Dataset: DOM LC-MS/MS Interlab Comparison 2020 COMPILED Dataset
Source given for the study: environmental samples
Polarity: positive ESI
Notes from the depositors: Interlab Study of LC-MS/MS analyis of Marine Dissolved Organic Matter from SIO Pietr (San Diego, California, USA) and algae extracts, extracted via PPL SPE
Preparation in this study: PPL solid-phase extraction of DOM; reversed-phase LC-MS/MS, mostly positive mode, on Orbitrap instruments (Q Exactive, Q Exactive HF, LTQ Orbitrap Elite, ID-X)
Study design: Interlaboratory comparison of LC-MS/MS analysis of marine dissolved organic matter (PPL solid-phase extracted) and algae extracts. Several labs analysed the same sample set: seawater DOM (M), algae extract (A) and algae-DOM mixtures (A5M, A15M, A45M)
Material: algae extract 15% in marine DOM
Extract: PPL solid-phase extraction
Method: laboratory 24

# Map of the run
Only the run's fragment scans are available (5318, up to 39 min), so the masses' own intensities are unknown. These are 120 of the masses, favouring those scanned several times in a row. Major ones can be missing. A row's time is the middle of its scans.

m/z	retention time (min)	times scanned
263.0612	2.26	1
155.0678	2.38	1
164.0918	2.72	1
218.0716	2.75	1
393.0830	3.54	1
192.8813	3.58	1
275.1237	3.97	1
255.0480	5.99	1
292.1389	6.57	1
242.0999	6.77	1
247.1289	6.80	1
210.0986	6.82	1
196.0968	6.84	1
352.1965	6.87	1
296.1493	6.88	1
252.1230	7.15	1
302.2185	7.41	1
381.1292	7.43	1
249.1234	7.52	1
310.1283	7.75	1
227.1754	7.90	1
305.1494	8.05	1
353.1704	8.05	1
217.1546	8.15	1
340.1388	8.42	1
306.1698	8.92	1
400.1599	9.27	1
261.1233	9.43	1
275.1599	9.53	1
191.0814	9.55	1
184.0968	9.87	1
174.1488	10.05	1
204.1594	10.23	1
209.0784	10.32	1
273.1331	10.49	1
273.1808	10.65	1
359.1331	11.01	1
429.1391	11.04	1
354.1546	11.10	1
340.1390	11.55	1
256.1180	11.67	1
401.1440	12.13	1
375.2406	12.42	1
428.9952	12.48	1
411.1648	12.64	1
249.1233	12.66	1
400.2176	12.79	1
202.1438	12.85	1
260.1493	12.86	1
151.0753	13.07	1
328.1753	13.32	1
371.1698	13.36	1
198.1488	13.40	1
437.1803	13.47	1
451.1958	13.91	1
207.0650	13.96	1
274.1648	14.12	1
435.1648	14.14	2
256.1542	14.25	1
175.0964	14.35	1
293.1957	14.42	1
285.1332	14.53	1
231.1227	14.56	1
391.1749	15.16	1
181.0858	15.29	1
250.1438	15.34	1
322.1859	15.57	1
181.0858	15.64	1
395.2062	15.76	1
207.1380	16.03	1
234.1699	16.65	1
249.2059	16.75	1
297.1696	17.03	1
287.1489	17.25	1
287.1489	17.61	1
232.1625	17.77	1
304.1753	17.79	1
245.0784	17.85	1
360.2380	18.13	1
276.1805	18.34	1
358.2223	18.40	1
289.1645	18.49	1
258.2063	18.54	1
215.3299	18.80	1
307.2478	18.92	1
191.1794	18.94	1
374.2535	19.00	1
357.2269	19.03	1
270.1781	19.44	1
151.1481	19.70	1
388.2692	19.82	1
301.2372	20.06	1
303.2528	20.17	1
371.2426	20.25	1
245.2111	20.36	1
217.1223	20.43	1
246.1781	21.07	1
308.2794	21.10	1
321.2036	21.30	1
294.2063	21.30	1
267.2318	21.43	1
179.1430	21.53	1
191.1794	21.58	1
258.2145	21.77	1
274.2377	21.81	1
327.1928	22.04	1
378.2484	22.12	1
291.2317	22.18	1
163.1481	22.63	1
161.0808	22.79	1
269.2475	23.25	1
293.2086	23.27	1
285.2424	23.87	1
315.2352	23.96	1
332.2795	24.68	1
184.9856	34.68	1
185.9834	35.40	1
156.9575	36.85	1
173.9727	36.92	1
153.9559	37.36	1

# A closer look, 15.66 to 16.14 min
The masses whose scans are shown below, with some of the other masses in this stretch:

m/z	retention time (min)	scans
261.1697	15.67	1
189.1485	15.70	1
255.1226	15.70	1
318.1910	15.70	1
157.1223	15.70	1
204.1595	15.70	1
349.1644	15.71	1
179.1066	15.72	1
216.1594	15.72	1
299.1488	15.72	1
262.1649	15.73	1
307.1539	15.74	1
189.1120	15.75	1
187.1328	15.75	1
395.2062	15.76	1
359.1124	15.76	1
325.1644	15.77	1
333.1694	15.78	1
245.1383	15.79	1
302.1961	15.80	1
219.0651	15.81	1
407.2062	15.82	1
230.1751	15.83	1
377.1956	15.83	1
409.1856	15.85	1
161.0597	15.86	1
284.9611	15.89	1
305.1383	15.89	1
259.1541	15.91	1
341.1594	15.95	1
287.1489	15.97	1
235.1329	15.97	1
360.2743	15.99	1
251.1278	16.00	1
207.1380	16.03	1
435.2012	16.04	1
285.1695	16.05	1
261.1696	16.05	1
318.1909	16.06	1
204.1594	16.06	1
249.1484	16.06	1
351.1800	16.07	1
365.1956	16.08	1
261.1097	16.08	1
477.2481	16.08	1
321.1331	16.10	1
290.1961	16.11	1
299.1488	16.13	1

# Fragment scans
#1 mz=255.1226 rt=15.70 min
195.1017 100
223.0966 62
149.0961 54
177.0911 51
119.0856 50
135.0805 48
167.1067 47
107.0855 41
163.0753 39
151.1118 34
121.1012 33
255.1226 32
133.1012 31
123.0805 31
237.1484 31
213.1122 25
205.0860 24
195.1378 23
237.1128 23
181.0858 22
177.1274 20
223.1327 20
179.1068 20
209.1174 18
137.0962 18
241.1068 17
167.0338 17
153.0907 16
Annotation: Composition C13H19O5+; not identified further.
Assigned peaks: m/z 255.1226 C13H19O5+ precursor; m/z 241.1068 C12H17O5+ (loss of CH2); m/z 237.1128 C13H17O4+ (loss of H2O); m/z 223.0966 C12H15O4+ (loss of CH4O); m/z 213.1122 C11H17O4+ (loss of C2H2O); m/z 209.1174 C12H17O3+ (loss of CH2O2); m/z 205.0860 C12H13O3+; m/z 195.1017 C11H15O3+ (loss of C2H4O2); m/z 181.0858 C10H13O3+ (loss of C3H6O2); m/z 179.1068 C11H15O2+ (loss of C2H4O3); m/z 177.1274 C12H17O+ (loss of CH2O4); m/z 177.0911 C11H13O2+ (loss of C2H6O3); m/z 167.1067 C10H15O2+ (loss of C3H4O3); m/z 167.0338 C8H7O4+ (loss of C5H12O); m/z 163.0753 C10H11O2+ (loss of C3H8O3); m/z 153.0907 C9H13O2+; m/z 151.1118 C10H15O+; m/z 149.0961 C10H13O+; m/z 137.0962 C9H13O+; m/z 135.0805 C9H11O+; m/z 133.1012 C10H13+; m/z 123.0805 C8H11O+; m/z 121.1012 C9H13+; m/z 119.0856 C9H11+; m/z 107.0855 C8H11+

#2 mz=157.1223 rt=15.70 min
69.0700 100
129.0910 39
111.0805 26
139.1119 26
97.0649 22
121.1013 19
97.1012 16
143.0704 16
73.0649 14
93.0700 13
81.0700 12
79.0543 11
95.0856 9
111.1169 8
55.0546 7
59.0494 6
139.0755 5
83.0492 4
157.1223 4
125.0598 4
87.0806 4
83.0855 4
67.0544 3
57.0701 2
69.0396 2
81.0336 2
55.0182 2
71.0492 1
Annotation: Ion C9H17O2+, likely [M+H]+ of C9H16O2; structure open.
Assigned peaks: m/z 157.1223 C9H17O2+ precursor; m/z 139.1119 C9H15O+ (loss of H2O); m/z 129.0910 C7H13O2+ (loss of C2H4); m/z 121.1013 C9H13+ (loss of 2 H2O); m/z 111.1169 C8H15+ (loss of CH2O2); m/z 111.0805 C7H11O+ (loss of C2H6O); m/z 97.1012 C7H13+ (loss of C2H4O2); m/z 97.0649 C6H9O+ (loss of C3H8O); m/z 95.0856 C7H11+ (loss of C2H6O2); m/z 93.0700 C7H9+; m/z 83.0492 C5H7O+ (loss of C4H10O); m/z 81.0700 C6H9+ (loss of C3H8O2); m/z 79.0543 C6H7+; m/z 73.0649 C4H9O+ (loss of C5H8O); m/z 69.0700 C5H9+ (loss of C4H8O2); m/z 59.0494 C3H7O+ (loss of C6H10O); m/z 55.0546 C4H7+

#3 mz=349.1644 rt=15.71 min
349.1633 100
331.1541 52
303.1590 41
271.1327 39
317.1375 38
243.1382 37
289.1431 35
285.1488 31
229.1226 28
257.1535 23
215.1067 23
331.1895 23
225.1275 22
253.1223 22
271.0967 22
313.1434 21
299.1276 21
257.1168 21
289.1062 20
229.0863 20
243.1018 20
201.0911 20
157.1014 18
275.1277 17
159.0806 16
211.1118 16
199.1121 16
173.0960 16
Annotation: Composition C19H25O6+; not identified further.
Assigned peaks: m/z 349.1633 C19H25O6+ precursor; m/z 331.1541 C19H23O5+ (loss of H2O); m/z 313.1434 C19H21O4+ (loss of 2 H2O); m/z 303.1590 C18H23O4+ (loss of CH2O2); m/z 299.1276 C18H19O4+; m/z 289.1431 C17H21O4+ (loss of C2H4O2); m/z 285.1488 C18H21O3+ (loss of CH2O2 + H2O); m/z 275.1277 C16H19O4+ (loss of C3H6O2); m/z 271.1327 C17H19O3+ (loss of C2H6O3); m/z 271.0967 C16H15O4+; m/z 257.1535 C17H21O2+ (loss of C2H4O4); m/z 257.1168 C16H17O3+ (loss of C3H8O3); m/z 253.1223 C17H17O2+; m/z 243.1382 C16H19O2+; m/z 243.1018 C15H15O3+; m/z 229.1226 C15H17O2+; m/z 229.0863 C14H13O3+; m/z 225.1275 C16H17O+; m/z 215.1067 C14H15O2+; m/z 211.1118 C15H15O+; m/z 201.0911 C13H13O2+; m/z 199.1121 C14H15O+; m/z 173.0960 C12H13O+; m/z 159.0806 C11H11O+; m/z 157.1014 C12H13+

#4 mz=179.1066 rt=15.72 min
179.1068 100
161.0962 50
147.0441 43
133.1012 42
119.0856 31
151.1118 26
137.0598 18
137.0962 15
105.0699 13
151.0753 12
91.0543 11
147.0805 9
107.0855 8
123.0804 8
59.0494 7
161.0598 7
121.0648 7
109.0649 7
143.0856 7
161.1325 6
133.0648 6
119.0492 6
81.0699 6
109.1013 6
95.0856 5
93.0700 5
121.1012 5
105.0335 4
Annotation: Composition C11H15O2+; not identified further.
Assigned peaks: m/z 179.1068 C11H15O2+ precursor; m/z 161.0962 C11H13O+ (loss of H2O); m/z 151.1118 C10H15O+ (loss of CO); m/z 151.0753 C9H11O2+ (loss of C2H4); m/z 147.0805 C10H11O+ (loss of CH4O); m/z 143.0856 C11H11+ (loss of 2 H2O); m/z 137.0962 C9H13O+ (loss of C2H2O); m/z 137.0598 C8H9O2+ (loss of C3H6); m/z 133.1012 C10H13+ (loss of CH2O2); m/z 133.0648 C9H9O+ (loss of C2H6O); m/z 123.0804 C8H11O+ (loss of C3H4O); m/z 121.1012 C9H13+ (loss of C2H2O2); m/z 121.0648 C8H9O+ (loss of C3H6O); m/z 119.0856 C9H11+ (loss of C2H4O2); m/z 119.0492 C8H7O+ (loss of C3H8O); m/z 109.1013 C8H13+ (loss of C3H2O2); m/z 109.0649 C7H9O+ (loss of C4H6O); m/z 107.0855 C8H11+ (loss of C3H4O2); m/z 105.0699 C8H9+ (loss of C3H6O2); m/z 105.0335 C7H5O+ (loss of C4H10O); m/z 95.0856 C7H11+ (loss of C4H4O2); m/z 93.0700 C7H9+ (loss of C4H6O2); m/z 91.0543 C7H7+ (loss of C4H8O2); m/z 81.0699 C6H9+ (loss of C5H6O2); m/z 59.0494 C3H7O+

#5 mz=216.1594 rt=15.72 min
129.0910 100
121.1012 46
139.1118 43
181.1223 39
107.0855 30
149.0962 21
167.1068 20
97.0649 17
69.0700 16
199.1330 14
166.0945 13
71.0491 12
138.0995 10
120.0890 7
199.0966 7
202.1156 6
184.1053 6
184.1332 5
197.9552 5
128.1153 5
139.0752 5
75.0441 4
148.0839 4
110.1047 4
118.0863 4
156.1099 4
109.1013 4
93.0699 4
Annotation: Ion C11H22NO3+, likely [M+NH4]+ of C11H18O3; structure open.
Assigned peaks: m/z 199.1330 C11H19O3+ (loss of NH3); m/z 184.1332 C10H18NO2+ (loss of CH4O); m/z 181.1223 C11H17O2+ (loss of H2O + NH3); m/z 167.1068 C10H15O2+; m/z 149.0962 C10H13O+; m/z 139.1118 C9H15O+ (loss of C2H7NO2); m/z 139.0752 C8H11O2+; m/z 129.0910 C7H13O2+ (loss of C4H9NO); m/z 121.1012 C9H13+; m/z 107.0855 C8H11+; m/z 97.0649 C6H9O+; m/z 75.0441 C3H7O2+; m/z 71.0491 C4H7O+; m/z 69.0700 C5H9+

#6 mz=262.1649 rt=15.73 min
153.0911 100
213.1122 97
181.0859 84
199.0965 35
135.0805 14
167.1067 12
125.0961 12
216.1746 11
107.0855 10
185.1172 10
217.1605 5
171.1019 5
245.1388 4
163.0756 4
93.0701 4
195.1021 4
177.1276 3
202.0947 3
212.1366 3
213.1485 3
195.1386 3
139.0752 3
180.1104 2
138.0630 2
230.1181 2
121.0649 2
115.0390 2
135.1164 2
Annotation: Ion C12H24NO5+, likely [M+NH4]+ of C12H20O5; structure open.
Assigned peaks: m/z 245.1388 C12H21O5+ (loss of NH3); m/z 213.1122 C11H17O4+; m/z 199.0965 C10H15O4+; m/z 195.1021 C11H15O3+; m/z 185.1172 C10H17O3+ (loss of C2H7NO2); m/z 181.0859 C10H13O3+; m/z 171.1019 C9H15O3+ (loss of C3H9NO2); m/z 167.1067 C10H15O2+; m/z 163.0756 C10H11O2+; m/z 153.0911 C9H13O2+; m/z 135.0805 C9H11O+; m/z 125.0961 C8H13O+; m/z 107.0855 C8H11+; m/z 93.0701 C7H9+
Structure candidates for C12H20O5 [M+NH4]+, most likely first: 42% dimethyl 4-oxodecanedioate, COC(=O)CCCCCC(=O)CCC(=O)OC; 4% dimethyl 5-oxodecanedioate, COC(=O)CCCCC(=O)CCCC(=O)OC; 54% not listed

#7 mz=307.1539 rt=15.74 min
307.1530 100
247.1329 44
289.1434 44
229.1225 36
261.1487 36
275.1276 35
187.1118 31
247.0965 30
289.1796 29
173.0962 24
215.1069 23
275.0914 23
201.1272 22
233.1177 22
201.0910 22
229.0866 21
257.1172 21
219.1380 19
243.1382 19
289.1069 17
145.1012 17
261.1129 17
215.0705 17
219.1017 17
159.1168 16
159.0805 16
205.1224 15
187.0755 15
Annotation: Composition C17H23O5+; not identified further.
Assigned peaks: m/z 307.1530 C17H23O5+ precursor; m/z 289.1434 C17H21O4+ (loss of H2O); m/z 275.1276 C16H19O4+ (loss of CH4O); m/z 261.1487 C16H21O3+ (loss of CH2O2); m/z 261.1129 C15H17O4+ (loss of C2H6O); m/z 257.1172 C16H17O3+; m/z 247.1329 C15H19O3+ (loss of C2H4O2); m/z 247.0965 C14H15O4+ (loss of C3H8O); m/z 243.1382 C16H19O2+ (loss of CH2O2 + H2O); m/z 233.1177 C14H17O3+ (loss of C3H6O2); m/z 229.1225 C15H17O2+ (loss of C2H6O3); m/z 229.0866 C14H13O3+; m/z 219.1380 C14H19O2+ (loss of C3H4O3); m/z 219.1017 C13H15O3+ (loss of C4H8O2); m/z 215.1069 C14H15O2+ (loss of C3H8O3); m/z 205.1224 C13H17O2+; m/z 201.1272 C14H17O+; m/z 201.0910 C13H13O2+; m/z 187.1118 C13H15O+; m/z 187.0755 C12H11O2+; m/z 173.0962 C12H13O+; m/z 159.1168 C12H15+; m/z 159.0805 C11H11O+; m/z 145.1012 C11H13+

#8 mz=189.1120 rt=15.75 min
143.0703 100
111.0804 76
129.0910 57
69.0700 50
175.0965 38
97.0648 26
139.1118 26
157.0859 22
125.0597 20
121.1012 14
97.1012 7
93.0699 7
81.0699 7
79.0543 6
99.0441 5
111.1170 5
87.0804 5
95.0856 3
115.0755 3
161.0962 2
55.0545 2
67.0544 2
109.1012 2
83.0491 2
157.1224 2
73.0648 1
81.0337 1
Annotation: Ion C9H17O4+, likely [M+H]+ of C9H16O4; structure open.
Assigned peaks: m/z 175.0965 C8H15O4+ (loss of CH2); m/z 157.0859 C8H13O3+ (loss of CH4O); m/z 143.0703 C7H11O3+ (loss of C2H6O); m/z 129.0910 C7H13O2+ (loss of C2H4O2); m/z 125.0597 C7H9O2+; m/z 111.1170 C8H15+ (loss of CH2O4); m/z 111.0804 C7H11O+ (loss of C2H6O3); m/z 99.0441 C5H7O2+ (loss of C4H10O2); m/z 97.1012 C7H13+ (loss of C2H4O4); m/z 97.0648 C6H9O+ (loss of C3H8O3); m/z 93.0699 C7H9+; m/z 87.0804 C5H11O+; m/z 81.0699 C6H9+; m/z 79.0543 C6H7+; m/z 69.0700 C5H9+

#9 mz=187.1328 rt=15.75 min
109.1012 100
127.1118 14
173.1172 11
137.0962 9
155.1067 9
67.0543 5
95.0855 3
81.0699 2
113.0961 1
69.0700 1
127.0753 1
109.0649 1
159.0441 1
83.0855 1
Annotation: Composition C10H19O3+; not identified further.
Assigned peaks: m/z 173.1172 C9H17O3+ (loss of CH2); m/z 155.1067 C9H15O2+ (loss of CH4O); m/z 137.0962 C9H13O+; m/z 127.1118 C8H15O+ (loss of C2H4O2); m/z 109.1012 C8H13+ (loss of C2H6O3); m/z 67.0543 C5H7+

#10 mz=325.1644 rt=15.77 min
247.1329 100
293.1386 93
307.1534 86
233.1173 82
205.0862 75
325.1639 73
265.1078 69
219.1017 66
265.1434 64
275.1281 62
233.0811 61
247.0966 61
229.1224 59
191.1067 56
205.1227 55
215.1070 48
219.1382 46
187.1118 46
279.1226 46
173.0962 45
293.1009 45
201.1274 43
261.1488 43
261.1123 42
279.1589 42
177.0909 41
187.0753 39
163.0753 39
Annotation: Ion C17H25O6+, likely [M+H]+ of C17H24O6; structure open.
Assigned peaks: m/z 325.1639 C17H25O6+ precursor; m/z 307.1534 C17H23O5+ (loss of H2O); m/z 293.1386 C16H21O5+ (loss of CH4O); m/z 279.1589 C16H23O4+ (loss of CH2O2); m/z 279.1226 C15H19O5+ (loss of C2H6O); m/z 275.1281 C16H19O4+; m/z 265.1434 C15H21O4+ (loss of C2H4O2); m/z 265.1078 C14H17O5+ (loss of C3H8O); m/z 261.1488 C16H21O3+ (loss of CH2O2 + H2O); m/z 261.1123 C15H17O4+; m/z 247.1329 C15H19O3+ (loss of C2H6O3); m/z 247.0966 C14H15O4+; m/z 233.1173 C14H17O3+ (loss of C3H8O3); m/z 229.1224 C15H17O2+; m/z 219.1382 C14H19O2+; m/z 219.1017 C13H15O3+; m/z 215.1070 C14H15O2+; m/z 205.1227 C13H17O2+; m/z 205.0862 C12H13O3+; m/z 201.1274 C14H17O+; m/z 191.1067 C12H15O2+; m/z 187.1118 C13H15O+; m/z 177.0909 C11H13O2+; m/z 173.0962 C12H13O+; m/z 163.0753 C10H11O2+

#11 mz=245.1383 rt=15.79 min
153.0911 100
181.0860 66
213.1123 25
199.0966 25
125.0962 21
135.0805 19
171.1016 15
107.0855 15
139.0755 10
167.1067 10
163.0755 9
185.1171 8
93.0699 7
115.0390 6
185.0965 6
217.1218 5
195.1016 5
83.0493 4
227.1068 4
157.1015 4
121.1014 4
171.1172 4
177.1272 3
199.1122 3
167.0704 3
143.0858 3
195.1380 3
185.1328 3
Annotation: Comes out with scan 6, and the two masses fit one molecule, C12H20O5, as [M+NH4]+ there and [M+H]+ here. The ion is then C12H21O5+.
Assigned peaks: m/z 213.1123 C11H17O4+ (loss of CH4O); m/z 199.0966 C10H15O4+ (loss of C2H6O); m/z 195.1016 C11H15O3+; m/z 185.1171 C10H17O3+ (loss of C2H4O2); m/z 181.0860 C10H13O3+; m/z 171.1016 C9H15O3+ (loss of C3H6O2); m/z 167.1067 C10H15O2+ (loss of C2H6O3); m/z 163.0755 C10H11O2+; m/z 153.0911 C9H13O2+ (loss of C3H8O3); m/z 139.0755 C8H11O2+; m/z 135.0805 C9H11O+; m/z 125.0962 C8H13O+; m/z 115.0390 C5H7O3+; m/z 107.0855 C8H11+; m/z 93.0699 C7H9+; m/z 83.0493 C5H7O+

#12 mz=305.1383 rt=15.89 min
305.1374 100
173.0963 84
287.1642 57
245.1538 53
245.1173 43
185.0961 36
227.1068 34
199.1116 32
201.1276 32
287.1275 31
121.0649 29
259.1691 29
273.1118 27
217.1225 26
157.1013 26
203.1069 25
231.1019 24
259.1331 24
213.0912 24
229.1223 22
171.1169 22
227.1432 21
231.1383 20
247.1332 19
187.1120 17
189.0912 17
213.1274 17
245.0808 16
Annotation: Composition C17H21O5+; not identified further.
Assigned peaks: m/z 305.1374 C17H21O5+ precursor; m/z 287.1275 C17H19O4+ (loss of H2O); m/z 273.1118 C16H17O4+ (loss of CH4O); m/z 259.1331 C16H19O3+ (loss of CH2O2); m/z 247.1332 C15H19O3+ (loss of C2H2O2); m/z 245.1173 C15H17O3+ (loss of C2H4O2); m/z 245.0808 C14H13O4+ (loss of C3H8O); m/z 231.1383 C15H19O2+ (loss of C2H2O3); m/z 231.1019 C14H15O3+ (loss of C3H6O2); m/z 229.1223 C15H17O2+ (loss of C2H4O3); m/z 227.1432 C16H19O+ (loss of CH2O4); m/z 227.1068 C15H15O2+ (loss of C2H6O3); m/z 217.1225 C14H17O2+ (loss of C3H4O3); m/z 213.1274 C15H17O+ (loss of C2H4O4); m/z 213.0912 C14H13O2+ (loss of C3H8O3); m/z 203.1069 C13H15O2+; m/z 201.1276 C14H17O+; m/z 199.1116 C14H15O+; m/z 189.0912 C12H13O2+; m/z 187.1120 C13H15O+; m/z 185.0961 C13H13O+; m/z 173.0963 C12H13O+; m/z 171.1169 C13H15+; m/z 157.1013 C12H13+; m/z 121.0649 C8H9O+

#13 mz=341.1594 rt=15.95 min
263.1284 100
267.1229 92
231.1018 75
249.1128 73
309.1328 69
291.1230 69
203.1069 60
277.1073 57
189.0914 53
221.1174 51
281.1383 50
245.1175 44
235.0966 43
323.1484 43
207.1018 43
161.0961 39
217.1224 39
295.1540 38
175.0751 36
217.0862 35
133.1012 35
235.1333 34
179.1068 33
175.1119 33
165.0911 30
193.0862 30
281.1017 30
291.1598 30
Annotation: Ion C17H25O7+, likely [M+H]+ of C17H24O7; structure open.
Assigned peaks: m/z 323.1484 C17H23O6+ (loss of H2O); m/z 309.1328 C16H21O6+ (loss of CH4O); m/z 295.1540 C16H23O5+ (loss of CH2O2); m/z 291.1230 C16H19O5+; m/z 281.1383 C15H21O5+ (loss of C2H4O2); m/z 281.1017 C14H17O6+ (loss of C3H8O); m/z 277.1073 C15H17O5+; m/z 267.1229 C14H19O5+ (loss of C3H6O2); m/z 263.1284 C15H19O4+ (loss of C2H6O3); m/z 249.1128 C14H17O4+ (loss of C3H8O3); m/z 245.1175 C15H17O3+; m/z 235.1333 C14H19O3+; m/z 235.0966 C13H15O4+; m/z 231.1018 C14H15O3+; m/z 221.1174 C13H17O3+; m/z 217.1224 C14H17O2+; m/z 207.1018 C12H15O3+; m/z 203.1069 C13H15O2+; m/z 193.0862 C11H13O3+; m/z 189.0914 C12H13O2+; m/z 179.1068 C11H15O2+; m/z 175.1119 C12H15O+; m/z 175.0751 C11H11O2+; m/z 165.0911 C10H13O2+; m/z 161.0961 C11H13O+; m/z 133.1012 C10H13+

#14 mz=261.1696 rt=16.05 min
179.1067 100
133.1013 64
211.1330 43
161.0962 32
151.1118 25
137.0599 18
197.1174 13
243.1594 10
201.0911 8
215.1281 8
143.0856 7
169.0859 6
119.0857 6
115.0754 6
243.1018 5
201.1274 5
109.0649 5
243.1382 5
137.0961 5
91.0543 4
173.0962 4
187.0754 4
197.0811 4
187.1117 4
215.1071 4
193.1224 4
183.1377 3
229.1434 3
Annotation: Ion C13H25O5+, likely [M+H]+ of C13H24O5; structure open.
Assigned peaks: m/z 243.1594 C13H23O4+ (loss of H2O); m/z 215.1281 C11H19O4+ (loss of C2H6O); m/z 211.1330 C12H19O3+; m/z 197.1174 C11H17O3+; m/z 179.1067 C11H15O2+; m/z 173.0962 C12H13O+; m/z 161.0962 C11H13O+; m/z 151.1118 C10H15O+; m/z 143.0856 C11H11+; m/z 137.0961 C9H13O+; m/z 137.0599 C8H9O2+; m/z 133.1013 C10H13+; m/z 119.0857 C9H11+; m/z 115.0754 C6H11O2+; m/z 109.0649 C7H9O+; m/z 91.0543 C7H7+

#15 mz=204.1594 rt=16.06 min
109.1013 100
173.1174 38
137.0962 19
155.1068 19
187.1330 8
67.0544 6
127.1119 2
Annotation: Composition C10H22NO3+; not identified further.
Assigned peaks: m/z 187.1330 C10H19O3+ (loss of NH3); m/z 173.1174 C9H17O3+ (loss of CH5N); m/z 155.1068 C9H15O2+; m/z 137.0962 C9H13O+; m/z 109.1013 C8H13+; m/z 67.0544 C5H7+

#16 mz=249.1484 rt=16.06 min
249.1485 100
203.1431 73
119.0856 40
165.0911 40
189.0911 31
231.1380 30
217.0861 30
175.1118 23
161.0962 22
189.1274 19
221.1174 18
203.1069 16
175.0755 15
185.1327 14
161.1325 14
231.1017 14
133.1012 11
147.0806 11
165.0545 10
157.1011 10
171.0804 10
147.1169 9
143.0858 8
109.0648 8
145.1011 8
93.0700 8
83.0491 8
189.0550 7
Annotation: Composition C15H21O3+; not identified further.
Assigned peaks: m/z 249.1485 C15H21O3+ precursor; m/z 231.1380 C15H19O2+ (loss of H2O); m/z 221.1174 C13H17O3+ (loss of C2H4); m/z 203.1431 C14H19O+ (loss of CH2O2); m/z 203.1069 C13H15O2+ (loss of C2H6O); m/z 189.1274 C13H17O+ (loss of C2H4O2); m/z 189.0911 C12H13O2+ (loss of C3H8O); m/z 185.1327 C14H17+ (loss of CH2O2 + H2O); m/z 175.1118 C12H15O+ (loss of C3H6O2); m/z 175.0755 C11H11O2+ (loss of C4H10O); m/z 171.0804 C12H11O+; m/z 165.0911 C10H13O2+ (loss of C5H8O); m/z 165.0545 C9H9O3+ (loss of C6H12); m/z 161.1325 C12H17+ (loss of C3H4O3); m/z 161.0962 C11H13O+ (loss of C4H8O2); m/z 157.1011 C12H13+ (loss of C3H8O3); m/z 147.1169 C11H15+; m/z 147.0806 C10H11O+; m/z 145.1011 C11H13+; m/z 143.0858 C11H11+; m/z 133.1012 C10H13+; m/z 119.0856 C9H11+; m/z 109.0648 C7H9O+; m/z 93.0700 C7H9+; m/z 83.0491 C5H7O+

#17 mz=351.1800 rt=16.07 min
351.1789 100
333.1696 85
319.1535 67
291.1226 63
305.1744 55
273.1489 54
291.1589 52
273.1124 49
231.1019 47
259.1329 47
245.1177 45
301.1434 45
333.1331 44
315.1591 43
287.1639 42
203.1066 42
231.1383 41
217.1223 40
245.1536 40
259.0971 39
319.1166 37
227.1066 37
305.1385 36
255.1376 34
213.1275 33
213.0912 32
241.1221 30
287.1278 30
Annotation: Composition C19H27O6+; not identified further.
Assigned peaks: m/z 351.1789 C19H27O6+ precursor; m/z 333.1696 C19H25O5+ (loss of H2O); m/z 319.1535 C18H23O5+ (loss of CH4O); m/z 315.1591 C19H23O4+ (loss of 2 H2O); m/z 305.1744 C18H25O4+ (loss of CH2O2); m/z 305.1385 C17H21O5+ (loss of C2H6O); m/z 301.1434 C18H21O4+; m/z 291.1589 C17H23O4+ (loss of C2H4O2); m/z 291.1226 C16H19O5+ (loss of C3H8O); m/z 287.1639 C18H23O3+ (loss of CH2O2 + H2O); m/z 287.1278 C17H19O4+; m/z 273.1489 C17H21O3+ (loss of C2H6O3); m/z 273.1124 C16H17O4+; m/z 259.1329 C16H19O3+ (loss of C3H8O3); m/z 255.1376 C17H19O2+; m/z 245.1536 C16H21O2+; m/z 245.1177 C15H17O3+; m/z 241.1221 C16H17O2+; m/z 231.1383 C15H19O2+; m/z 231.1019 C14H15O3+; m/z 217.1223 C14H17O2+; m/z 213.1275 C15H17O+; m/z 203.1066 C13H15O2+
Structure candidates for C19H26O6 [M+H]+, most likely first: 15% Paecilomycine A, C=C1CC2OC(=O)C(C)C2C(C)(CC(=O)O)C1CCC(C)=CC(=O)O; 85% not listed

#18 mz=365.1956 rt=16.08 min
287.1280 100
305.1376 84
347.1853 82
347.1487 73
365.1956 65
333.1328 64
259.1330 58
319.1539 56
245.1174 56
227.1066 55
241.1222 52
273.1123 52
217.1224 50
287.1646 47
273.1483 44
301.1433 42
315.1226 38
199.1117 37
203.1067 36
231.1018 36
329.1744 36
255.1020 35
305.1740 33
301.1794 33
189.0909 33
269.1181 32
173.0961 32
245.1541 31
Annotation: Ion C20H29O6+, likely [M+H]+ of C20H28O6; structure open.
Assigned peaks: m/z 365.1956 C20H29O6+ precursor; m/z 347.1853 C20H27O5+ (loss of H2O); m/z 329.1744 C20H25O4+ (loss of 2 H2O); m/z 319.1539 C18H23O5+ (loss of C2H6O); m/z 305.1740 C18H25O4+ (loss of C2H4O2); m/z 305.1376 C17H21O5+ (loss of C3H8O); m/z 301.1794 C19H25O3+ (loss of CH2O2 + H2O); m/z 301.1433 C18H21O4+; m/z 287.1646 C18H23O3+ (loss of C2H6O3); m/z 287.1280 C17H19O4+; m/z 273.1483 C17H21O3+ (loss of C3H8O3); m/z 269.1181 C17H17O3+; m/z 259.1330 C16H19O3+; m/z 245.1541 C16H21O2+; m/z 245.1174 C15H17O3+; m/z 231.1018 C14H15O3+; m/z 217.1224 C14H17O2+; m/z 203.1067 C13H15O2+; m/z 199.1117 C14H15O+; m/z 189.0909 C12H13O2+; m/z 173.0961 C12H13O+

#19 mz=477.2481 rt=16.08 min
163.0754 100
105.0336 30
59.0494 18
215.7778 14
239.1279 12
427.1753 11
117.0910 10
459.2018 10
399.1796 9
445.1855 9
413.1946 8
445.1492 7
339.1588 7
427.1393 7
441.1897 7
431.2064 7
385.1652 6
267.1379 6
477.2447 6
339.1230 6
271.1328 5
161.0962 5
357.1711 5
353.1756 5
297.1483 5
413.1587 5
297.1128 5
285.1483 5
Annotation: Composition C26H37O8+; not identified further.
Assigned peaks: m/z 477.2447 C26H37O8+ precursor; m/z 431.2064 C24H31O7+ (loss of C2H6O); m/z 399.1796 C23H27O6+; m/z 297.1483 C19H21O3+; m/z 285.1483 C18H21O3+; m/z 271.1328 C17H19O3+; m/z 267.1379 C18H19O2+; m/z 239.1279 C13H19O4+; m/z 163.0754 C10H11O2+; m/z 161.0962 C11H13O+; m/z 117.0910 C6H13O2+; m/z 105.0336 C7H5O+; m/z 59.0494 C3H7O+

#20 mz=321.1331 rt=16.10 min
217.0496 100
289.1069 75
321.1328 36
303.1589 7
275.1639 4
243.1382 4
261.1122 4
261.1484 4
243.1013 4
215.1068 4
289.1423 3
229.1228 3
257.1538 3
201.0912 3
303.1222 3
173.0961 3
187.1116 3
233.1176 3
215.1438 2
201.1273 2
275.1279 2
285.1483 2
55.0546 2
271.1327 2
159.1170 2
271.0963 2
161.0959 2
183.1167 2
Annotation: Composition C17H21O6+; not identified further.
Assigned peaks: m/z 321.1328 C17H21O6+ precursor; m/z 289.1069 C16H17O5+ (loss of CH4O); m/z 243.1382 C16H19O2+ (loss of CH2O4); m/z 217.0496 C12H9O4+

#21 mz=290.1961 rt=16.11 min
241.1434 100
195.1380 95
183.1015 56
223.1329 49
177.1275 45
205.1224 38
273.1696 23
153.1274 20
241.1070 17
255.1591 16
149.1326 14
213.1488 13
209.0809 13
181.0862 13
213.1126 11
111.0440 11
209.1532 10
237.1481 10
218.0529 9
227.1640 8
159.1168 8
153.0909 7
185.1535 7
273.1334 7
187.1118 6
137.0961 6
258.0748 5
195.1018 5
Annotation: Composition C14H28NO5+; not identified further.
Assigned peaks: m/z 273.1696 C14H25O5+ (loss of NH3); m/z 255.1591 C14H23O4+ (loss of H2O + NH3); m/z 241.1434 C13H21O4+; m/z 237.1481 C14H21O3+ (loss of 2 H2O + NH3); m/z 227.1640 C13H23O3+ (loss of CH5NO2); m/z 223.1329 C13H19O3+; m/z 213.1488 C12H21O3+ (loss of C2H7NO2); m/z 213.1126 C11H17O4+; m/z 209.1532 C13H21O2+; m/z 205.1224 C13H17O2+; m/z 195.1380 C12H19O2+; m/z 195.1018 C11H15O3+; m/z 187.1118 C13H15O+; m/z 185.1535 C11H21O2+; m/z 177.1275 C12H17O+; m/z 159.1168 C12H15+; m/z 153.1274 C10H17O+; m/z 153.0909 C9H13O2+; m/z 149.1326 C11H17+; m/z 137.0961 C9H13O+; m/z 111.0440 C6H7O2+

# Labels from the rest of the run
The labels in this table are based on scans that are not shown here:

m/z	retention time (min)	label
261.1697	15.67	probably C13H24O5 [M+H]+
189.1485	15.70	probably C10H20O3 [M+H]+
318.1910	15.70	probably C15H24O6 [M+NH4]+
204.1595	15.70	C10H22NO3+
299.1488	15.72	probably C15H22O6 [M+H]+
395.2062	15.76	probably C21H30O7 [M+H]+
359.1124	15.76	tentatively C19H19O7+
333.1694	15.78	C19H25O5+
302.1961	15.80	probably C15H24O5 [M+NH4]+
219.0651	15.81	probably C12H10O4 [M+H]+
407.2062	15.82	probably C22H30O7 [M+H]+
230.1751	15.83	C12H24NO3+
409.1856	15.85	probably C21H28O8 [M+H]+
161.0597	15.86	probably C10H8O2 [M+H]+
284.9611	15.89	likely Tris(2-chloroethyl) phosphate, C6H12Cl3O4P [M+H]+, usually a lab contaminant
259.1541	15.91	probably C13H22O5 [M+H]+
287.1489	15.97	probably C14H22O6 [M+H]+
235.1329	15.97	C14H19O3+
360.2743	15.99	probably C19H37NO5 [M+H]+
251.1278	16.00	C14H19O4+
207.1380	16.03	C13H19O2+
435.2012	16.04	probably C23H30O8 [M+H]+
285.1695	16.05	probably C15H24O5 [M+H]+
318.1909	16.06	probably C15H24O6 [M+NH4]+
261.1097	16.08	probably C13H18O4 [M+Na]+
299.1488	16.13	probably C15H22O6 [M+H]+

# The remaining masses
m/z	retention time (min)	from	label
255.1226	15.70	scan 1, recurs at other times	C13H19O5+ (perhaps background, or a peak's tail)
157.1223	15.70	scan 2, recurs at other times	probably C9H16O2 [M+H]+ (perhaps background, or a peak's tail)
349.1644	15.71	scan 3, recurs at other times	C19H25O6+ (perhaps background, or a peak's tail)
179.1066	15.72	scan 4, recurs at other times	C11H15O2+ (perhaps background, or a peak's tail)
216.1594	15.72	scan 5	probably C11H18O3 [M+NH4]+
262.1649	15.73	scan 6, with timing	probably [M+NH4]+ of the molecule that gives 245.1383 (C12H20O5)
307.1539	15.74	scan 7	C17H23O5+
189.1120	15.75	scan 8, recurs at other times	probably C9H16O4 [M+H]+ (perhaps background, or a peak's tail)
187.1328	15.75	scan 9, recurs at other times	C10H19O3+ (perhaps background, or a peak's tail)
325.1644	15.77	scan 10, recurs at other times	probably C17H24O6 [M+H]+ (perhaps background, or a peak's tail)
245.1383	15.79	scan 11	probably C12H20O5 [M+H]+
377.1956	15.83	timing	probably [M+H-H2O]+ of the molecule that gives 395.2062 (C21H30O7)
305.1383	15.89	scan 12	C17H21O5+
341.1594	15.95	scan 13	probably C17H24O7 [M+H]+
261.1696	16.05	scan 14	probably C13H24O5 [M+H]+
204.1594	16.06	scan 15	C10H22NO3+
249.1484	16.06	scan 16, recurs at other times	C15H21O3+ (perhaps background, or a peak's tail)
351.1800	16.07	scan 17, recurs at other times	C19H27O6+ (perhaps background, or a peak's tail)
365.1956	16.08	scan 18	probably C20H28O6 [M+H]+
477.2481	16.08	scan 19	C26H37O8+
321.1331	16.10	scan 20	C17H21O6+
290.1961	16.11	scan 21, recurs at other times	C14H28NO5+ (perhaps background, or a peak's tail)

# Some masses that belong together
- At 15.76 min, 2 masses probably come from one molecule, C21H30O7: 395.2062 [M+H]+ and 377.1956 [M+H-H2O]+.
- At 15.79 min, 2 masses probably come from one molecule, C12H20O5: 245.1383 [M+H]+ and 262.1649 [M+NH4]+.